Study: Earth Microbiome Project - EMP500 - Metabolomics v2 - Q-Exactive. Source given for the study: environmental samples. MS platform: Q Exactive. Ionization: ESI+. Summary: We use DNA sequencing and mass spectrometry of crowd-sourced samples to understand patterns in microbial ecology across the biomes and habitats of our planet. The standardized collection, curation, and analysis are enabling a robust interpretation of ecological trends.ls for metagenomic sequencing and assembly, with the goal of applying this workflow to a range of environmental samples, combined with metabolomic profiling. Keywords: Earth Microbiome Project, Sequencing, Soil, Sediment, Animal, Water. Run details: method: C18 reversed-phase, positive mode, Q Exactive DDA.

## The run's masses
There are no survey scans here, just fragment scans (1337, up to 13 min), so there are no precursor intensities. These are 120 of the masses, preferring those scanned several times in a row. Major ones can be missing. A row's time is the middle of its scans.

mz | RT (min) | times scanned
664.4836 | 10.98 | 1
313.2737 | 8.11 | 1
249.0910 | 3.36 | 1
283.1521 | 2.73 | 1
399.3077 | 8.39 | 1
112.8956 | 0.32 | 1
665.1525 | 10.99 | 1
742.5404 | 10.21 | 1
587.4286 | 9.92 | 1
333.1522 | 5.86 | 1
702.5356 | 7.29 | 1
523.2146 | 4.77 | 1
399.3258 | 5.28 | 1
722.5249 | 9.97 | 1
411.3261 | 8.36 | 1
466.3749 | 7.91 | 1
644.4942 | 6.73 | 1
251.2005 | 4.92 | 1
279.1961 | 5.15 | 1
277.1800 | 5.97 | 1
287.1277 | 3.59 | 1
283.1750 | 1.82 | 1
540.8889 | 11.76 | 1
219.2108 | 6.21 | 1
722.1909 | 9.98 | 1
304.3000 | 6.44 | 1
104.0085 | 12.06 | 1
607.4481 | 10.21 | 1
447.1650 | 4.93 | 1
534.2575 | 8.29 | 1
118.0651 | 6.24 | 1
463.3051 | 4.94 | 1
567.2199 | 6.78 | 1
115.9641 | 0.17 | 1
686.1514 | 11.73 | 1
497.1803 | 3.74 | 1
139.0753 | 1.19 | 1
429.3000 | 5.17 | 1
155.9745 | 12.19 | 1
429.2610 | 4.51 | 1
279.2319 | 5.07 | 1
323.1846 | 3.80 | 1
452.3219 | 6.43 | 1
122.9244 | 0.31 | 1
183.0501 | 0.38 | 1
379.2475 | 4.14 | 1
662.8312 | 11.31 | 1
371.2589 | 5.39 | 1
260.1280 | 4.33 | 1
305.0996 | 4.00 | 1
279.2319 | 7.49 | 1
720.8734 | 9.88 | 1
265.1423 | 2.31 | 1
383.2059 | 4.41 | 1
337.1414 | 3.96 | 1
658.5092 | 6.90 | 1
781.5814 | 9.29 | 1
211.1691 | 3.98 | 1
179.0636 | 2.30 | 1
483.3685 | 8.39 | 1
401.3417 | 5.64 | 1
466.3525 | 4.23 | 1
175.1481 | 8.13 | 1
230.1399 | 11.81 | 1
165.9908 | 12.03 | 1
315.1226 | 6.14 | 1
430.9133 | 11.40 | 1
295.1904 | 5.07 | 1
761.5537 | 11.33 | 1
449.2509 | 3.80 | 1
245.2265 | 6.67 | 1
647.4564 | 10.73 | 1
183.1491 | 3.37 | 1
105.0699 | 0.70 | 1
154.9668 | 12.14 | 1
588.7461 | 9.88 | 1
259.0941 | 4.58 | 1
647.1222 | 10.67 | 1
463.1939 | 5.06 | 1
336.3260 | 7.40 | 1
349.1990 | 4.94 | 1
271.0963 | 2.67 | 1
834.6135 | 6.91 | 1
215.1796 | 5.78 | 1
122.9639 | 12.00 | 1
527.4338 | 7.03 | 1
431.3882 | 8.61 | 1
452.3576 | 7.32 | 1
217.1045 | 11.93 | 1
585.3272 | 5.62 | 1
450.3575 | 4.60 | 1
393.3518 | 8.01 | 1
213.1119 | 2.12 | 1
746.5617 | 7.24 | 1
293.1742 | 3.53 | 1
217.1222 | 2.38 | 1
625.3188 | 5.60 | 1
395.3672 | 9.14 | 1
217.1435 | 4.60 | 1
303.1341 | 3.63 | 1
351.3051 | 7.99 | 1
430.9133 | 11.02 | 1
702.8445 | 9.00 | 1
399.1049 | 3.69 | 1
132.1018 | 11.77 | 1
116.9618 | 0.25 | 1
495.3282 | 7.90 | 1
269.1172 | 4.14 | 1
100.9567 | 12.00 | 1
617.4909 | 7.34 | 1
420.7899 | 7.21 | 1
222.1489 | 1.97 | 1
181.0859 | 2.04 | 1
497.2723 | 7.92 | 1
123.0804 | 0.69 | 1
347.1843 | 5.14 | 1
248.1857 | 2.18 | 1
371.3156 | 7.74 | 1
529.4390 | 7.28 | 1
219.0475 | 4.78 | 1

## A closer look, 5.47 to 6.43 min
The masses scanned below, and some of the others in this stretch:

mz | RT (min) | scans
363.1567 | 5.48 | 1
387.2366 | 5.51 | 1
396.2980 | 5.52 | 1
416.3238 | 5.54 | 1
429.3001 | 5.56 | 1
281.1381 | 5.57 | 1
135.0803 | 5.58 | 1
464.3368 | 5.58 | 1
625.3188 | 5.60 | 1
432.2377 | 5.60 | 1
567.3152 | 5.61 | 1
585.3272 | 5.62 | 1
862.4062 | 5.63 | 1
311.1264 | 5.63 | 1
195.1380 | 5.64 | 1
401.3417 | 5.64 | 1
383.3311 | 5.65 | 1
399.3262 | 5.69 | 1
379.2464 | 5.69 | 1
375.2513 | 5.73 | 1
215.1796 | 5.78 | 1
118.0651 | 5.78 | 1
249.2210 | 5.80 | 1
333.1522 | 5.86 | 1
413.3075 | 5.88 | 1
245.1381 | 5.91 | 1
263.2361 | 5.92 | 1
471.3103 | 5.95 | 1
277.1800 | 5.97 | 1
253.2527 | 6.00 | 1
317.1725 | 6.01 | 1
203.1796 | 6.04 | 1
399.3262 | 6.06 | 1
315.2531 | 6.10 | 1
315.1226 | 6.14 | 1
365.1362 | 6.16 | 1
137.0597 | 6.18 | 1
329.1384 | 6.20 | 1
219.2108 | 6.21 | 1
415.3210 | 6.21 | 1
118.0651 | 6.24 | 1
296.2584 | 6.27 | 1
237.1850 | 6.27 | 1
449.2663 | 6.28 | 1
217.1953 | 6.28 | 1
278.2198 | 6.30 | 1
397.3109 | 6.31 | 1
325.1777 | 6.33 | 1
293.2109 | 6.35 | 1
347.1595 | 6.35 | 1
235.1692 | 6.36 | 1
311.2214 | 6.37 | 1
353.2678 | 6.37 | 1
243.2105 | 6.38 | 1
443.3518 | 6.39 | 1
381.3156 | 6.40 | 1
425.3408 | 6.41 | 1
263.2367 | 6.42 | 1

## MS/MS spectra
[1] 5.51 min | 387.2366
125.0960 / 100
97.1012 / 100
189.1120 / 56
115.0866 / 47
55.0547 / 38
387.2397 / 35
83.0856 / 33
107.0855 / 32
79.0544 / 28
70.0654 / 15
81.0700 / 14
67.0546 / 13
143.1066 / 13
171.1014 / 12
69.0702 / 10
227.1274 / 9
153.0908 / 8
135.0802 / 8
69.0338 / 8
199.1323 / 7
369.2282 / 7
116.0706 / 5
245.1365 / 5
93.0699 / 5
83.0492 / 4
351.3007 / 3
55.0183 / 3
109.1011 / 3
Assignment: Small ions: 171.1014 C9H15O3+, 143.1066 C8H15O2+, 135.0802 C9H11O+, 125.0960 C8H13O+, 116.0706 C5H10NO2+, 115.0866 C5H11N2O+, 107.0855 C8H11+, 97.1012 C7H13+, 83.0856 C6H11+, 81.0700 C6H9+, 79.0544 C6H7+, 70.0654 C4H8N+, 69.0702 C5H9+, 69.0338 C4H5O+, 67.0546 C5H7+, 55.0547 C4H7+. Often a marker: 70.0654 (proline immonium); isomers are possible.

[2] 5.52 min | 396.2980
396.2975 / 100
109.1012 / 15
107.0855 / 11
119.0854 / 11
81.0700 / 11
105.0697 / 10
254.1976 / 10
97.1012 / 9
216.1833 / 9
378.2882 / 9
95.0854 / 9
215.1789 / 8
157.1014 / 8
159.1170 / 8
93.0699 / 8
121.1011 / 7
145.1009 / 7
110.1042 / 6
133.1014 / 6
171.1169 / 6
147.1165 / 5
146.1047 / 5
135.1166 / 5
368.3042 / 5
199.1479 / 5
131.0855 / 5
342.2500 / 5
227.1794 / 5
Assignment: Ion formula probably C27H39O2+. What was isolated is the M+1 isotope of that ion. Estimated probability 0.89.

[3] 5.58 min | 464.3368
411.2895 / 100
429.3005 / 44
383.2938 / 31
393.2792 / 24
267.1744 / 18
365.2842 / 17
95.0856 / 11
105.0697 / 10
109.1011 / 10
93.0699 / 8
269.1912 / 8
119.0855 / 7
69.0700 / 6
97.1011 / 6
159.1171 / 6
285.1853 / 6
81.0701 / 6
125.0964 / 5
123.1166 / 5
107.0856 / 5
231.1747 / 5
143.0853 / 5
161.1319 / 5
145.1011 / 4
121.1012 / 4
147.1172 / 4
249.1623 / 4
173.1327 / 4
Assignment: Likely formula C27H42O5 ([M+NH4]+, ion C27H46NO5+). Estimated probability 0.79.
Annotated peaks: m/z 69.0700 C5H9+; m/z 81.0701 C6H9+; m/z 93.0699 C7H9+; m/z 95.0856 C7H11+; m/z 97.1011 C7H13+; m/z 105.0697 C8H9+; m/z 107.0856 C8H11+; m/z 109.1011 C8H13+; m/z 119.0855 C9H11+; m/z 121.1012 C9H13+; m/z 123.1166 C9H15+; m/z 125.0964 C8H13O+; m/z 143.0853 C11H11+; m/z 145.1011 C11H13+; m/z 147.1172 C11H15+; m/z 159.1171 C12H15+; m/z 161.1319 C12H17+; m/z 173.1327 C13H17+; m/z 231.1747 C16H23O+; m/z 365.2842 C26H37O+; m/z 383.2938 C26H39O2+; m/z 393.2792 C27H37O2+; m/z 411.2895 C27H39O3+ loss of 2 H2O + NH3; m/z 429.3005 C27H41O4+ loss of H2O + NH3

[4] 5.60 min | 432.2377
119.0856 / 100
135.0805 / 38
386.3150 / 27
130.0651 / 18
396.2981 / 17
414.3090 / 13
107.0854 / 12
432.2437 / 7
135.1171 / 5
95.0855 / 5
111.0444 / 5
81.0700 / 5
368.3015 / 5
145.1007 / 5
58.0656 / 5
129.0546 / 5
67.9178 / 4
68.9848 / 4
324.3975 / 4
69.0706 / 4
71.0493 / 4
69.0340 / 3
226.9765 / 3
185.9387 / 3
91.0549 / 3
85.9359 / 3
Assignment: Ion formula probably C24H34NO6+. Estimated probability 0.78.
Annotated peaks: m/z 58.0656 C3H8N+; m/z 69.0706 C5H9+; m/z 81.0700 C6H9+; m/z 95.0855 C7H11+; m/z 107.0854 C8H11+; m/z 111.0444 C6H7O2+; m/z 119.0856 C9H11+; m/z 129.0546 C6H9O3+; m/z 130.0651 C9H8N+; m/z 135.0805 C9H11O+; m/z 135.1171 C10H15+; m/z 145.1007 C11H13+

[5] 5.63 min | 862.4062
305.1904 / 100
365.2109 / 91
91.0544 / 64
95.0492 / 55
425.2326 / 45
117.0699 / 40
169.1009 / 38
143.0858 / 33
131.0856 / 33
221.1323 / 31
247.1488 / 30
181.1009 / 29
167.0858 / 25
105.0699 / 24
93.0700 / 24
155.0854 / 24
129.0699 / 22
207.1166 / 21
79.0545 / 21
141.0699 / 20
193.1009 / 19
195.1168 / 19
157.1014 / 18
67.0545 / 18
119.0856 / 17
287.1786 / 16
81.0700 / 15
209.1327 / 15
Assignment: Small ions: 169.1009 C13H13+, 167.0858 C13H11+, 157.1014 C12H13+, 155.0854 C12H11+, 143.0858 C11H11+, 141.0699 C11H9+, 131.0856 C10H11+, 129.0699 C10H9+, 119.0856 C9H11+, 117.0699 C9H9+, 105.0699 C8H9+, 95.0492 C6H7O+, 93.0700 C7H9+, 91.0544 C7H7+, 81.0700 C6H9+, 79.0545 C6H7+, 67.0545 C5H7+. Often a marker: 91.0544 (benzyl or tropylium); isomers are possible.

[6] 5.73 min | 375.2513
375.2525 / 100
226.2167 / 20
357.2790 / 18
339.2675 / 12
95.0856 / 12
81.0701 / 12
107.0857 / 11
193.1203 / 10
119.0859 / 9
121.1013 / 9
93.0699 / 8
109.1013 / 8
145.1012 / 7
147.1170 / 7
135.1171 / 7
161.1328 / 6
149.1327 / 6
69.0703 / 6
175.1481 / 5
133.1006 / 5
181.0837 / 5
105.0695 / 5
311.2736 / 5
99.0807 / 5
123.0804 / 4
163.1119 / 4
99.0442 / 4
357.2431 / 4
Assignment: Ion formula probably C23H35O4+. This scan alone may not settle the call. Estimated probability 0.55.
Annotated peaks: m/z 69.0703 C5H9+; m/z 81.0701 C6H9+; m/z 93.0699 C7H9+; m/z 95.0856 C7H11+; m/z 99.0442 C5H7O2+; m/z 99.0807 C6H11O+; m/z 105.0695 C8H9+; m/z 107.0857 C8H11+; m/z 109.1013 C8H13+; m/z 119.0859 C9H11+; m/z 121.1013 C9H13+; m/z 123.0804 C8H11O+; m/z 133.1006 C10H13+; m/z 135.1171 C10H15+; m/z 145.1012 C11H13+; m/z 147.1170 C11H15+; m/z 149.1327 C11H17+; m/z 161.1328 C12H17+; m/z 163.1119 C11H15O+; m/z 175.1481 C13H19+; m/z 357.2431 C23H33O3+ loss of H2O; m/z 375.2525 C23H35O4+ precursor

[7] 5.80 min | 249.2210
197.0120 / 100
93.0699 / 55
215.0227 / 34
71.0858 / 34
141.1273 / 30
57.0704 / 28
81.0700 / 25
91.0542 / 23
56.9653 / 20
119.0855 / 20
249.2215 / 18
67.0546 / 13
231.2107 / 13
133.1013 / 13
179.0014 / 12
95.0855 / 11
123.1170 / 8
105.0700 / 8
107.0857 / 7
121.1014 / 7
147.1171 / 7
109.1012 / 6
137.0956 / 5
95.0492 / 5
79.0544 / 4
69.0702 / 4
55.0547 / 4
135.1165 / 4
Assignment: The ion is C17H29O+. This scan alone may not settle the call. Estimated probability 0.97.
Annotated peaks: m/z 57.0704 C4H9+; m/z 67.0546 C5H7+; m/z 69.0702 C5H9+; m/z 71.0858 C5H11+; m/z 79.0544 C6H7+; m/z 81.0700 C6H9+; m/z 91.0542 C7H7+; m/z 93.0699 C7H9+; m/z 95.0492 C6H7O+; m/z 95.0855 C7H11+; m/z 105.0700 C8H9+; m/z 107.0857 C8H11+; m/z 109.1012 C8H13+; m/z 119.0855 C9H11+; m/z 121.1014 C9H13+; m/z 123.1170 C9H15+; m/z 133.1013 C10H13+; m/z 137.0956 C9H13O+; m/z 141.1273 C9H17O+; m/z 147.1171 C11H15+; m/z 231.2107 C17H27+ loss of H2O; m/z 249.2215 C17H29O+ precursor

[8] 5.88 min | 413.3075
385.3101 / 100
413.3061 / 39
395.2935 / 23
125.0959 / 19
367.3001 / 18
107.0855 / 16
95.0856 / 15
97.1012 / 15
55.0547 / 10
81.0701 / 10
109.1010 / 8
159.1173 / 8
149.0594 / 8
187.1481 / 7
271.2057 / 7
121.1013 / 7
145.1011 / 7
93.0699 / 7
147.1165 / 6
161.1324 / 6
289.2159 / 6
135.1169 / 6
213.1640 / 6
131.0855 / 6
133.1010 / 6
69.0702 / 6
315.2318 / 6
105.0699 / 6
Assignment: Small ions: 161.1324 C12H17+, 159.1173 C12H15+, 147.1165 C11H15+, 145.1011 C11H13+, 135.1169 C10H15+, 133.1010 C10H13+, 131.0855 C10H11+, 125.0959 C8H13O+, 121.1013 C9H13+, 109.1010 C8H13+, 107.0855 C8H11+, 105.0699 C8H9+, 97.1012 C7H13+, 95.0856 C7H11+, 93.0699 C7H9+, 81.0701 C6H9+, 69.0702 C5H9+, 55.0547 C4H7+.

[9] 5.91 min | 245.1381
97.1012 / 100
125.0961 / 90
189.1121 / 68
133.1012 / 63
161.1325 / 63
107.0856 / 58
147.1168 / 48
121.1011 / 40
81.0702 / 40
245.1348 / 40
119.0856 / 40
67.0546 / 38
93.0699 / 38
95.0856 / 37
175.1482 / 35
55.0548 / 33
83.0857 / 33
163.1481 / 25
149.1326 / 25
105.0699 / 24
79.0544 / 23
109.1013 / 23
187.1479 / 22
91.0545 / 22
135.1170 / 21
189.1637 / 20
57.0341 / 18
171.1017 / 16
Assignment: The ion is C12H21O5+. This scan alone may not settle the call. Estimated probability 0.95.
Annotated peaks: m/z 55.0548 C4H7+; m/z 57.0341 C3H5O+; m/z 67.0546 C5H7+; m/z 79.0544 C6H7+; m/z 81.0702 C6H9+; m/z 83.0857 C6H11+; m/z 91.0545 C7H7+; m/z 93.0699 C7H9+; m/z 95.0856 C7H11+; m/z 97.1012 C7H13+; m/z 105.0699 C8H9+; m/z 107.0856 C8H11+; m/z 109.1013 C8H13+; m/z 119.0856 C9H11+; m/z 121.1011 C9H13+; m/z 125.0961 C8H13O+; m/z 133.1012 C10H13+; m/z 135.1170 C10H15+; m/z 147.1168 C11H15+; m/z 149.1326 C11H17+ loss of CH4O5; m/z 171.1017 C9H15O3+ loss of C3H6O2; m/z 189.1121 C9H17O4+ loss of C3H4O

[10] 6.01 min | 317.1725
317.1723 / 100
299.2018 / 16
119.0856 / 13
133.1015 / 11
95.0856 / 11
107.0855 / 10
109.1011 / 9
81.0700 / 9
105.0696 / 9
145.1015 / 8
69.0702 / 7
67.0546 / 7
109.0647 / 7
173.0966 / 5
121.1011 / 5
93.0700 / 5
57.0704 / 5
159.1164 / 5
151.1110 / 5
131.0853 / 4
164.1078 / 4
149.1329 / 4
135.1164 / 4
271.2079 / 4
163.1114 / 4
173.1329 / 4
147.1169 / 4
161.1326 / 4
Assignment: Likely formula C17H26O4 ([M+Na]+, ion C17H26NaO4+). Estimated probability 0.73.
Annotated peaks: m/z 57.0704 C4H9+; m/z 67.0546 C5H7+; m/z 69.0702 C5H9+; m/z 81.0700 C6H9+; m/z 93.0700 C7H9+; m/z 95.0856 C7H11+; m/z 105.0696 C8H9+; m/z 107.0855 C8H11+; m/z 109.0647 C7H9O+; m/z 109.1011 C8H13+; m/z 119.0856 C9H11+; m/z 121.1011 C9H13+; m/z 131.0853 C10H11+; m/z 133.1015 C10H13+; m/z 135.1164 C10H15+; m/z 145.1015 C11H13+; m/z 147.1169 C11H15+; m/z 149.1329 C11H17+; m/z 151.1110 C10H15O+; m/z 159.1164 C12H15+; m/z 161.1326 C12H17+; m/z 163.1114 C11H15O+; m/z 173.0966 C12H13O+; m/z 173.1329 C13H17+; m/z 317.1723 C17H26NaO4+ precursor

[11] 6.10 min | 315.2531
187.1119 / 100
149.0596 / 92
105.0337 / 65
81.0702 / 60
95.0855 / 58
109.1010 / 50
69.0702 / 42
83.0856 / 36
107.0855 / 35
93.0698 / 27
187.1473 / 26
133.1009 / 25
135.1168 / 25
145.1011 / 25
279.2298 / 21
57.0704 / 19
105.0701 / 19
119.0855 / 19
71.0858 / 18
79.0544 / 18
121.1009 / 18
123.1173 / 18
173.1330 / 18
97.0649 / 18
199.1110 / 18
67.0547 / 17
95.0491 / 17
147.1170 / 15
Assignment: Likely formula C18H34O4 ([M+H]+, ion C18H35O4+). Estimated probability 0.72.
Annotated peaks: m/z 57.0704 C4H9+; m/z 67.0547 C5H7+; m/z 69.0702 C5H9+; m/z 71.0858 C5H11+; m/z 79.0544 C6H7+; m/z 81.0702 C6H9+; m/z 83.0856 C6H11+; m/z 93.0698 C7H9+; m/z 95.0491 C6H7O+; m/z 95.0855 C7H11+; m/z 97.0649 C6H9O+; m/z 105.0337 C7H5O+; m/z 105.0701 C8H9+; m/z 107.0855 C8H11+; m/z 109.1010 C8H13+; m/z 119.0855 C9H11+; m/z 121.1009 C9H13+; m/z 123.1173 C9H15+; m/z 133.1009 C10H13+; m/z 135.1168 C10H15+; m/z 145.1011 C11H13+; m/z 147.1170 C11H15+; m/z 173.1330 C13H17+

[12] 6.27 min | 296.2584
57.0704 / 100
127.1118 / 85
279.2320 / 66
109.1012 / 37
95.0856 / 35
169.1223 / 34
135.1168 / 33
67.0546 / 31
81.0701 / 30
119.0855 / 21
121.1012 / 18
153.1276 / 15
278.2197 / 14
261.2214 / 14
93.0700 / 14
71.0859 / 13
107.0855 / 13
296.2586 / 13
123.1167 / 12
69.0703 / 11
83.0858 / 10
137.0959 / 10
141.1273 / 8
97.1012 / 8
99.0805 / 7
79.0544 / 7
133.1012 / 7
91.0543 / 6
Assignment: The ion is C18H34NO2+. Estimated probability 0.99.
Annotated peaks: m/z 57.0704 C4H9+; m/z 67.0546 C5H7+; m/z 69.0703 C5H9+; m/z 71.0859 C5H11+; m/z 79.0544 C6H7+; m/z 81.0701 C6H9+; m/z 83.0858 C6H11+; m/z 91.0543 C7H7+; m/z 93.0700 C7H9+; m/z 95.0856 C7H11+; m/z 97.1012 C7H13+; m/z 99.0805 C6H11O+; m/z 107.0855 C8H11+; m/z 109.1012 C8H13+; m/z 119.0855 C9H11+; m/z 121.1012 C9H13+; m/z 123.1167 C9H15+; m/z 127.1118 C8H15O+; m/z 133.1012 C10H13+; m/z 135.1168 C10H15+; m/z 137.0959 C9H13O+; m/z 141.1273 C9H17O+; m/z 153.1276 C10H17O+; m/z 169.1223 C10H17O2+; m/z 261.2214 C18H29O+ loss of H2O + NH3; m/z 279.2320 C18H31O2+ loss of NH3; m/z 296.2586 C18H34NO2+ precursor

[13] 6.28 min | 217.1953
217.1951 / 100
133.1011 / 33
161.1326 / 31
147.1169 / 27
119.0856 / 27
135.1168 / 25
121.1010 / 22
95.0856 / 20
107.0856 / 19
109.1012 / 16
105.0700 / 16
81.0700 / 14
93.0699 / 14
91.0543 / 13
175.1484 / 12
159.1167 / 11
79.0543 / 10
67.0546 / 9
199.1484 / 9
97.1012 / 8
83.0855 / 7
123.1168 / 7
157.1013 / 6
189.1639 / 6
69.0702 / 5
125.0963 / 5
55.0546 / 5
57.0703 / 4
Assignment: The ion is C16H25+. Estimated probability 1.00.
Annotated peaks: m/z 55.0546 C4H7+; m/z 57.0703 C4H9+; m/z 67.0546 C5H7+; m/z 69.0702 C5H9+; m/z 79.0543 C6H7+; m/z 81.0700 C6H9+; m/z 83.0855 C6H11+; m/z 91.0543 C7H7+; m/z 93.0699 C7H9+; m/z 95.0856 C7H11+; m/z 97.1012 C7H13+; m/z 105.0700 C8H9+; m/z 107.0856 C8H11+; m/z 109.1012 C8H13+; m/z 119.0856 C9H11+ loss of C7H14; m/z 121.1010 C9H13+ loss of C7H12; m/z 123.1168 C9H15+ loss of C7H10; m/z 133.1011 C10H13+ loss of C6H12; m/z 135.1168 C10H15+ loss of C6H10; m/z 147.1169 C11H15+ loss of C5H10; m/z 159.1167 C12H15+ loss of C4H10; m/z 161.1326 C12H17+ loss of C4H8; m/z 175.1484 C13H19+ loss of C3H6; m/z 189.1639 C14H21+ loss of C2H4; m/z 217.1951 C16H25+ precursor

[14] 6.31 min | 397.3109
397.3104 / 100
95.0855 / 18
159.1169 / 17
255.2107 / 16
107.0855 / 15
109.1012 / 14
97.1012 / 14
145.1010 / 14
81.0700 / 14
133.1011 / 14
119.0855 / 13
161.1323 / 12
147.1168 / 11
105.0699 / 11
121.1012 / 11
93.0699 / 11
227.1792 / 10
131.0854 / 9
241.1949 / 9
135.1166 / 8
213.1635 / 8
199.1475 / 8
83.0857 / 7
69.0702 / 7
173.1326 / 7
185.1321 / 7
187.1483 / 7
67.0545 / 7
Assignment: The ion is C27H41O2+. Estimated probability 1.00.
Annotated peaks: m/z 67.0545 C5H7+; m/z 69.0702 C5H9+; m/z 81.0700 C6H9+; m/z 83.0857 C6H11+; m/z 93.0699 C7H9+; m/z 95.0855 C7H11+; m/z 97.1012 C7H13+; m/z 105.0699 C8H9+; m/z 107.0855 C8H11+; m/z 109.1012 C8H13+; m/z 119.0855 C9H11+; m/z 121.1012 C9H13+; m/z 131.0854 C10H11+; m/z 133.1011 C10H13+; m/z 135.1166 C10H15+; m/z 145.1010 C11H13+; m/z 147.1168 C11H15+; m/z 159.1169 C12H15+; m/z 161.1323 C12H17+; m/z 173.1326 C13H17+; m/z 185.1321 C14H17+; m/z 187.1483 C14H19+; m/z 199.1475 C15H19+; m/z 213.1635 C16H21+; m/z 227.1792 C17H23+; m/z 241.1949 C18H25+; m/z 255.2107 C19H27+; m/z 397.3104 C27H41O2+ precursor

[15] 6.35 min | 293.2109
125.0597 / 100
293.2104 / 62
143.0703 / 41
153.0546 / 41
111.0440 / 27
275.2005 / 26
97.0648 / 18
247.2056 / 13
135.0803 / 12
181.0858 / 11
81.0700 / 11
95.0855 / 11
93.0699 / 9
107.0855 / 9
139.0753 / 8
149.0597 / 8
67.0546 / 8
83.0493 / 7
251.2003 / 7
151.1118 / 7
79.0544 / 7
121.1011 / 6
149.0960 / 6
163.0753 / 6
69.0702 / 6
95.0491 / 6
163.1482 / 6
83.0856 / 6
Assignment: The ion is C18H29O3+. Estimated probability 1.00.
Annotated peaks: m/z 67.0546 C5H7+; m/z 69.0702 C5H9+; m/z 79.0544 C6H7+; m/z 81.0700 C6H9+; m/z 83.0493 C5H7O+; m/z 83.0856 C6H11+; m/z 93.0699 C7H9+; m/z 95.0491 C6H7O+; m/z 95.0855 C7H11+; m/z 97.0648 C6H9O+; m/z 107.0855 C8H11+; m/z 111.0440 C6H7O2+; m/z 121.1011 C9H13+; m/z 125.0597 C7H9O2+; m/z 135.0803 C9H11O+; m/z 139.0753 C8H11O2+; m/z 143.0703 C7H11O3+; m/z 149.0597 C9H9O2+; m/z 149.0960 C10H13O+; m/z 151.1118 C10H15O+; m/z 153.0546 C8H9O3+; m/z 163.0753 C10H11O2+; m/z 163.1482 C12H19+; m/z 181.0858 C10H13O3+; m/z 247.2056 C17H27O+ loss of CH2O2; m/z 251.2003 C16H27O2+ loss of C2H2O; m/z 275.2005 C18H27O2+ loss of H2O; m/z 293.2104 C18H29O3+ precursor

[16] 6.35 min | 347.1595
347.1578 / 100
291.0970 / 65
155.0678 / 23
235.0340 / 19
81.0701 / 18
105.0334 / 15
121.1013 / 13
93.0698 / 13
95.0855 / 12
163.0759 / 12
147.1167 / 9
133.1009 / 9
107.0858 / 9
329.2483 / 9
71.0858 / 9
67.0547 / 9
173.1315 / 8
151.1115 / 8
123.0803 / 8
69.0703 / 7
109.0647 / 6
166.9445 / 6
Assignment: Likely formula C14H29O6P ([M+Na]+, ion C14H29NaO6P+). This scan alone may not settle the call. Estimated probability 0.90.
Candidates for C14H29O6P [M+Na]+, with the chance of each: CCCCOC(=O)COP(=O)(OCCCC)OCCCC (in silico) (0.16); other (0.84)
Annotated peaks: m/z 67.0547 C5H7+; m/z 69.0703 C5H9+; m/z 71.0858 C5H11+; m/z 81.0701 C6H9+; m/z 93.0698 C7H9+; m/z 95.0855 C7H11+; m/z 105.0334 C7H5O+; m/z 107.0858 C8H11+; m/z 109.0647 C7H9O+; m/z 121.1013 C9H13+; m/z 123.0803 C8H11O+; m/z 133.1009 C10H13+; m/z 147.1167 C11H15+; m/z 151.1115 C10H15O+; m/z 155.0678 C6H12NaO3+; m/z 163.0759 C10H11O2+; m/z 173.1315 C13H17+; m/z 235.0340 C6H13NaO6P+; m/z 291.0970 C10H21NaO6P+ loss of C4H8; m/z 347.1578 C14H29NaO6P+ precursor

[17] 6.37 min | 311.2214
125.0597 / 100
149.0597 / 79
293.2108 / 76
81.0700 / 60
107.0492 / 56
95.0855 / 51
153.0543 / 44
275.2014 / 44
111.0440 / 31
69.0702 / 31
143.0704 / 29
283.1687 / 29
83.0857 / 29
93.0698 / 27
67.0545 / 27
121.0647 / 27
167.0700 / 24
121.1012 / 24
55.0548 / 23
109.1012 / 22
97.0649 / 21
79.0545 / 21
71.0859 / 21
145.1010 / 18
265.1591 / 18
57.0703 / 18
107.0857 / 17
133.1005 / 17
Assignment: The ion is C18H31O4+. Estimated probability 0.99.
Candidates for C18H30O4 [M+H]+, with the chance of each: Hygrophorone C12, CCCCCCCCCCCCC(=O)C1(O)C(=O)C=CC1O (0.06); CCCCCCCCCCCC(=O)C1=C(O)CCC(O)C1=O (in silico) (0.06); other (0.88)
Annotated peaks: m/z 55.0548 C4H7+; m/z 57.0703 C4H9+; m/z 67.0545 C5H7+; m/z 69.0702 C5H9+; m/z 71.0859 C5H11+; m/z 79.0545 C6H7+; m/z 81.0700 C6H9+; m/z 83.0857 C6H11+; m/z 93.0698 C7H9+; m/z 95.0855 C7H11+; m/z 97.0649 C6H9O+; m/z 107.0492 C7H7O+; m/z 107.0857 C8H11+; m/z 109.1012 C8H13+; m/z 111.0440 C6H7O2+; m/z 121.0647 C8H9O+; m/z 121.1012 C9H13+; m/z 125.0597 C7H9O2+; m/z 133.1005 C10H13+; m/z 143.0704 C7H11O3+; m/z 145.1010 C11H13+; m/z 149.0597 C9H9O2+; m/z 153.0543 C8H9O3+; m/z 167.0700 C9H11O3+; m/z 275.2014 C18H27O2+ loss of 2 H2O; m/z 293.2108 C18H29O3+ loss of H2O

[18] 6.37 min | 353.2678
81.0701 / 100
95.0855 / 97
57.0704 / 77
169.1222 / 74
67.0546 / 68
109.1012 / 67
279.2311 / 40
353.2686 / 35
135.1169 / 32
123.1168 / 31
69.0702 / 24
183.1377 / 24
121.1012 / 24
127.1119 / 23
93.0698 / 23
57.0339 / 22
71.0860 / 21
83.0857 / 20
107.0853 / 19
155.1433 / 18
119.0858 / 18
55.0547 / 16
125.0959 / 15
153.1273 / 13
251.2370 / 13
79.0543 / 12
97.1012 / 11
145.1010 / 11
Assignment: The ion is C21H37O4+. Estimated probability 1.00.
Annotated peaks: m/z 55.0547 C4H7+; m/z 57.0339 C3H5O+; m/z 57.0704 C4H9+; m/z 67.0546 C5H7+; m/z 69.0702 C5H9+; m/z 71.0860 C5H11+; m/z 79.0543 C6H7+; m/z 81.0701 C6H9+; m/z 83.0857 C6H11+; m/z 93.0698 C7H9+; m/z 95.0855 C7H11+; m/z 97.1012 C7H13+; m/z 107.0853 C8H11+; m/z 109.1012 C8H13+; m/z 119.0858 C9H11+; m/z 121.1012 C9H13+; m/z 123.1168 C9H15+; m/z 125.0959 C8H13O+; m/z 127.1119 C8H15O+; m/z 135.1169 C10H15+; m/z 145.1010 C11H13+; m/z 153.1273 C10H17O+; m/z 155.1433 C10H19O+; m/z 169.1222 C10H17O2+; m/z 183.1377 C11H19O2+; m/z 251.2370 C17H31O+; m/z 279.2311 C18H31O2+ loss of C3H6O2; m/z 353.2686 C21H37O4+ precursor

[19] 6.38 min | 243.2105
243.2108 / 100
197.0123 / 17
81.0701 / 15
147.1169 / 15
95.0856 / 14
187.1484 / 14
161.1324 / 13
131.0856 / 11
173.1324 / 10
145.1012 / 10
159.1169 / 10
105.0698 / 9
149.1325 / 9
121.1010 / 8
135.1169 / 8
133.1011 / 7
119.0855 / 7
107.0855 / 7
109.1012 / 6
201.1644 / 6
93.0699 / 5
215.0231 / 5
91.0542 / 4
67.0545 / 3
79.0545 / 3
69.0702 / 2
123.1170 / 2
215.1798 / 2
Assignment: The ion is C18H27+. Estimated probability 1.00.
Annotated peaks: m/z 67.0545 C5H7+; m/z 69.0702 C5H9+; m/z 79.0545 C6H7+; m/z 81.0701 C6H9+; m/z 91.0542 C7H7+; m/z 93.0699 C7H9+; m/z 95.0856 C7H11+; m/z 105.0698 C8H9+; m/z 107.0855 C8H11+; m/z 109.1012 C8H13+; m/z 119.0855 C9H11+; m/z 121.1010 C9H13+; m/z 123.1170 C9H15+; m/z 131.0856 C10H11+; m/z 133.1011 C10H13+; m/z 135.1169 C10H15+; m/z 145.1012 C11H13+ loss of C7H14; m/z 147.1169 C11H15+ loss of C7H12; m/z 149.1325 C11H17+ loss of C7H10; m/z 159.1169 C12H15+ loss of C6H12; m/z 161.1324 C12H17+ loss of C6H10; m/z 173.1324 C13H17+ loss of C5H10; m/z 187.1484 C14H19+ loss of C4H8; m/z 201.1644 C15H21+ loss of C3H6; m/z 215.1798 C16H23+ loss of C2H4; m/z 243.2108 C18H27+ precursor

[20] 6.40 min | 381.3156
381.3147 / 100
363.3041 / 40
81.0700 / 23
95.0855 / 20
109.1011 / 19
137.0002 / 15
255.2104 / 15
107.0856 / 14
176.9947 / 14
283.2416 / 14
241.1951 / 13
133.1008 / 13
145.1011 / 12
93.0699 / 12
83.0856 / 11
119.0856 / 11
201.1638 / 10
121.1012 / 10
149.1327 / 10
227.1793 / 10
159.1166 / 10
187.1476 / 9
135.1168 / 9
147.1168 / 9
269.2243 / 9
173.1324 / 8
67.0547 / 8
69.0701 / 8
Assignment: Ion formula probably C27H41O+. Estimated probability 0.84.
Candidates, with the chance of each: Secalciferol, C=C1CCC(O)CC1=CC=C1CCCC2(C)C1CCC2C(C)CCC(O)C(C)(C)O as [M+H-2H2O]+ (0.07); C=C(C)C=CCC(C)C1CCC2C3CC=C4CC(O)CCC4(C)C3=CCC12C as [M+H]+ (0.04); other (0.89)
Annotated peaks: m/z 67.0547 C5H7+; m/z 69.0701 C5H9+; m/z 81.0700 C6H9+; m/z 83.0856 C6H11+; m/z 93.0699 C7H9+; m/z 95.0855 C7H11+; m/z 107.0856 C8H11+; m/z 109.1011 C8H13+; m/z 119.0856 C9H11+; m/z 121.1012 C9H13+; m/z 133.1008 C10H13+; m/z 135.1168 C10H15+; m/z 145.1011 C11H13+; m/z 147.1168 C11H15+; m/z 149.1327 C11H17+; m/z 159.1166 C12H15+; m/z 173.1324 C13H17+; m/z 187.1476 C14H19+; m/z 201.1638 C15H21+; m/z 227.1793 C17H23+; m/z 241.1951 C18H25+; m/z 255.2104 C19H27+; m/z 283.2416 C21H31+ loss of C6H10O; m/z 363.3041 C27H39+ loss of H2O; m/z 381.3147 C27H41O+ precursor

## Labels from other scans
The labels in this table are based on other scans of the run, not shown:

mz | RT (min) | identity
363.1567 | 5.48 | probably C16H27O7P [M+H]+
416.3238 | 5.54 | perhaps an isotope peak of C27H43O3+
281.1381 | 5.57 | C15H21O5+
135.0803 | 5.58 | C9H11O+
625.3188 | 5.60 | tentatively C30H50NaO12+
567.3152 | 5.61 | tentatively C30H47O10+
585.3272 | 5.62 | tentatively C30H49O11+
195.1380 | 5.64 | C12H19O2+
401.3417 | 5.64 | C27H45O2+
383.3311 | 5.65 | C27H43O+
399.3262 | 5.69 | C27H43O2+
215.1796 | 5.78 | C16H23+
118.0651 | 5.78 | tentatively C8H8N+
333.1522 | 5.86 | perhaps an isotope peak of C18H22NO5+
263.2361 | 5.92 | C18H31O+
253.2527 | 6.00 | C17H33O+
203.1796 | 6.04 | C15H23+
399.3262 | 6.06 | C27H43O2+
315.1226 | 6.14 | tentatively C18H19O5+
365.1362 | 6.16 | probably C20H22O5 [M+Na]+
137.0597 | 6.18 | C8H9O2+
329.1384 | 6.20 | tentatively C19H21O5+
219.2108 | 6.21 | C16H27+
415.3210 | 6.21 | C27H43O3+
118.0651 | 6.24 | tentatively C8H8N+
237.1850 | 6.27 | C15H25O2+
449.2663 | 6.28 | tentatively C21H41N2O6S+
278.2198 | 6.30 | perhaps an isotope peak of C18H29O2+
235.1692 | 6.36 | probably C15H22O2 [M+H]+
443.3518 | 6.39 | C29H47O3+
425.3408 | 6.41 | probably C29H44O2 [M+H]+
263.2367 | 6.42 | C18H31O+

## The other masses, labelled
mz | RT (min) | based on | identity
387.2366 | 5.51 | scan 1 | unknown
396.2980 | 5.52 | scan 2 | perhaps an isotope peak of C27H39O2+
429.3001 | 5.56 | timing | probably [M+H-H2O]+ of the molecule that gives 464.3368 (C27H42O5)
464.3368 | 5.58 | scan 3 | probably C27H42O5 [M+NH4]+
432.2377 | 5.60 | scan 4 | tentatively C24H34NO6+
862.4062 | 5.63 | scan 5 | unknown
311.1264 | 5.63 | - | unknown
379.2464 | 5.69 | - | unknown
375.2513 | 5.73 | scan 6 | tentatively C23H35O4+
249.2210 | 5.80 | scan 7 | probably C17H29O+
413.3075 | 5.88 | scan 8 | unknown
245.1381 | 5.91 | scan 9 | probably C12H21O5+
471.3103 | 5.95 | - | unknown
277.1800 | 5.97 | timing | probably [M+H-H2O]+ of the molecule that gives 317.1725 (C17H26O4)
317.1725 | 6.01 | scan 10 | probably C17H26O4 [M+Na]+
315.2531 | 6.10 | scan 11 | probably C18H34O4 [M+H]+
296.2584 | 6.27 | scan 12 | C18H34NO2+
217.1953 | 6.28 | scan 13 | C16H25+
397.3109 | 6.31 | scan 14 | C27H41O2+
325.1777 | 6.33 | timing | probably [M+H]+ of the molecule that gives 347.1595 (C14H29O6P)
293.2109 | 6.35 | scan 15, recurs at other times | C18H29O3+ (perhaps background, or a peak's tail)
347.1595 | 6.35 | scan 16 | probably C14H29O6P [M+Na]+
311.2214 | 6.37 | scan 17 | C18H31O4+
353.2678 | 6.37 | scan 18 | C21H37O4+
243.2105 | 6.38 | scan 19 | C18H27+
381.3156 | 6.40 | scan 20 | tentatively C27H41O+

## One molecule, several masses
- At 5.58 min, 2 masses probably come from one molecule, C27H42O5: 464.3368 [M+NH4]+ and 429.3001 [M+H-H2O]+.
- At 6.01 min, 2 masses probably come from one molecule, C17H26O4: 317.1725 [M+Na]+ and 277.1800 [M+H-H2O]+.
- At 6.35 min, 2 masses probably come from one molecule, C14H29O6P: 347.1595 [M+Na]+ and 325.1777 [M+H]+.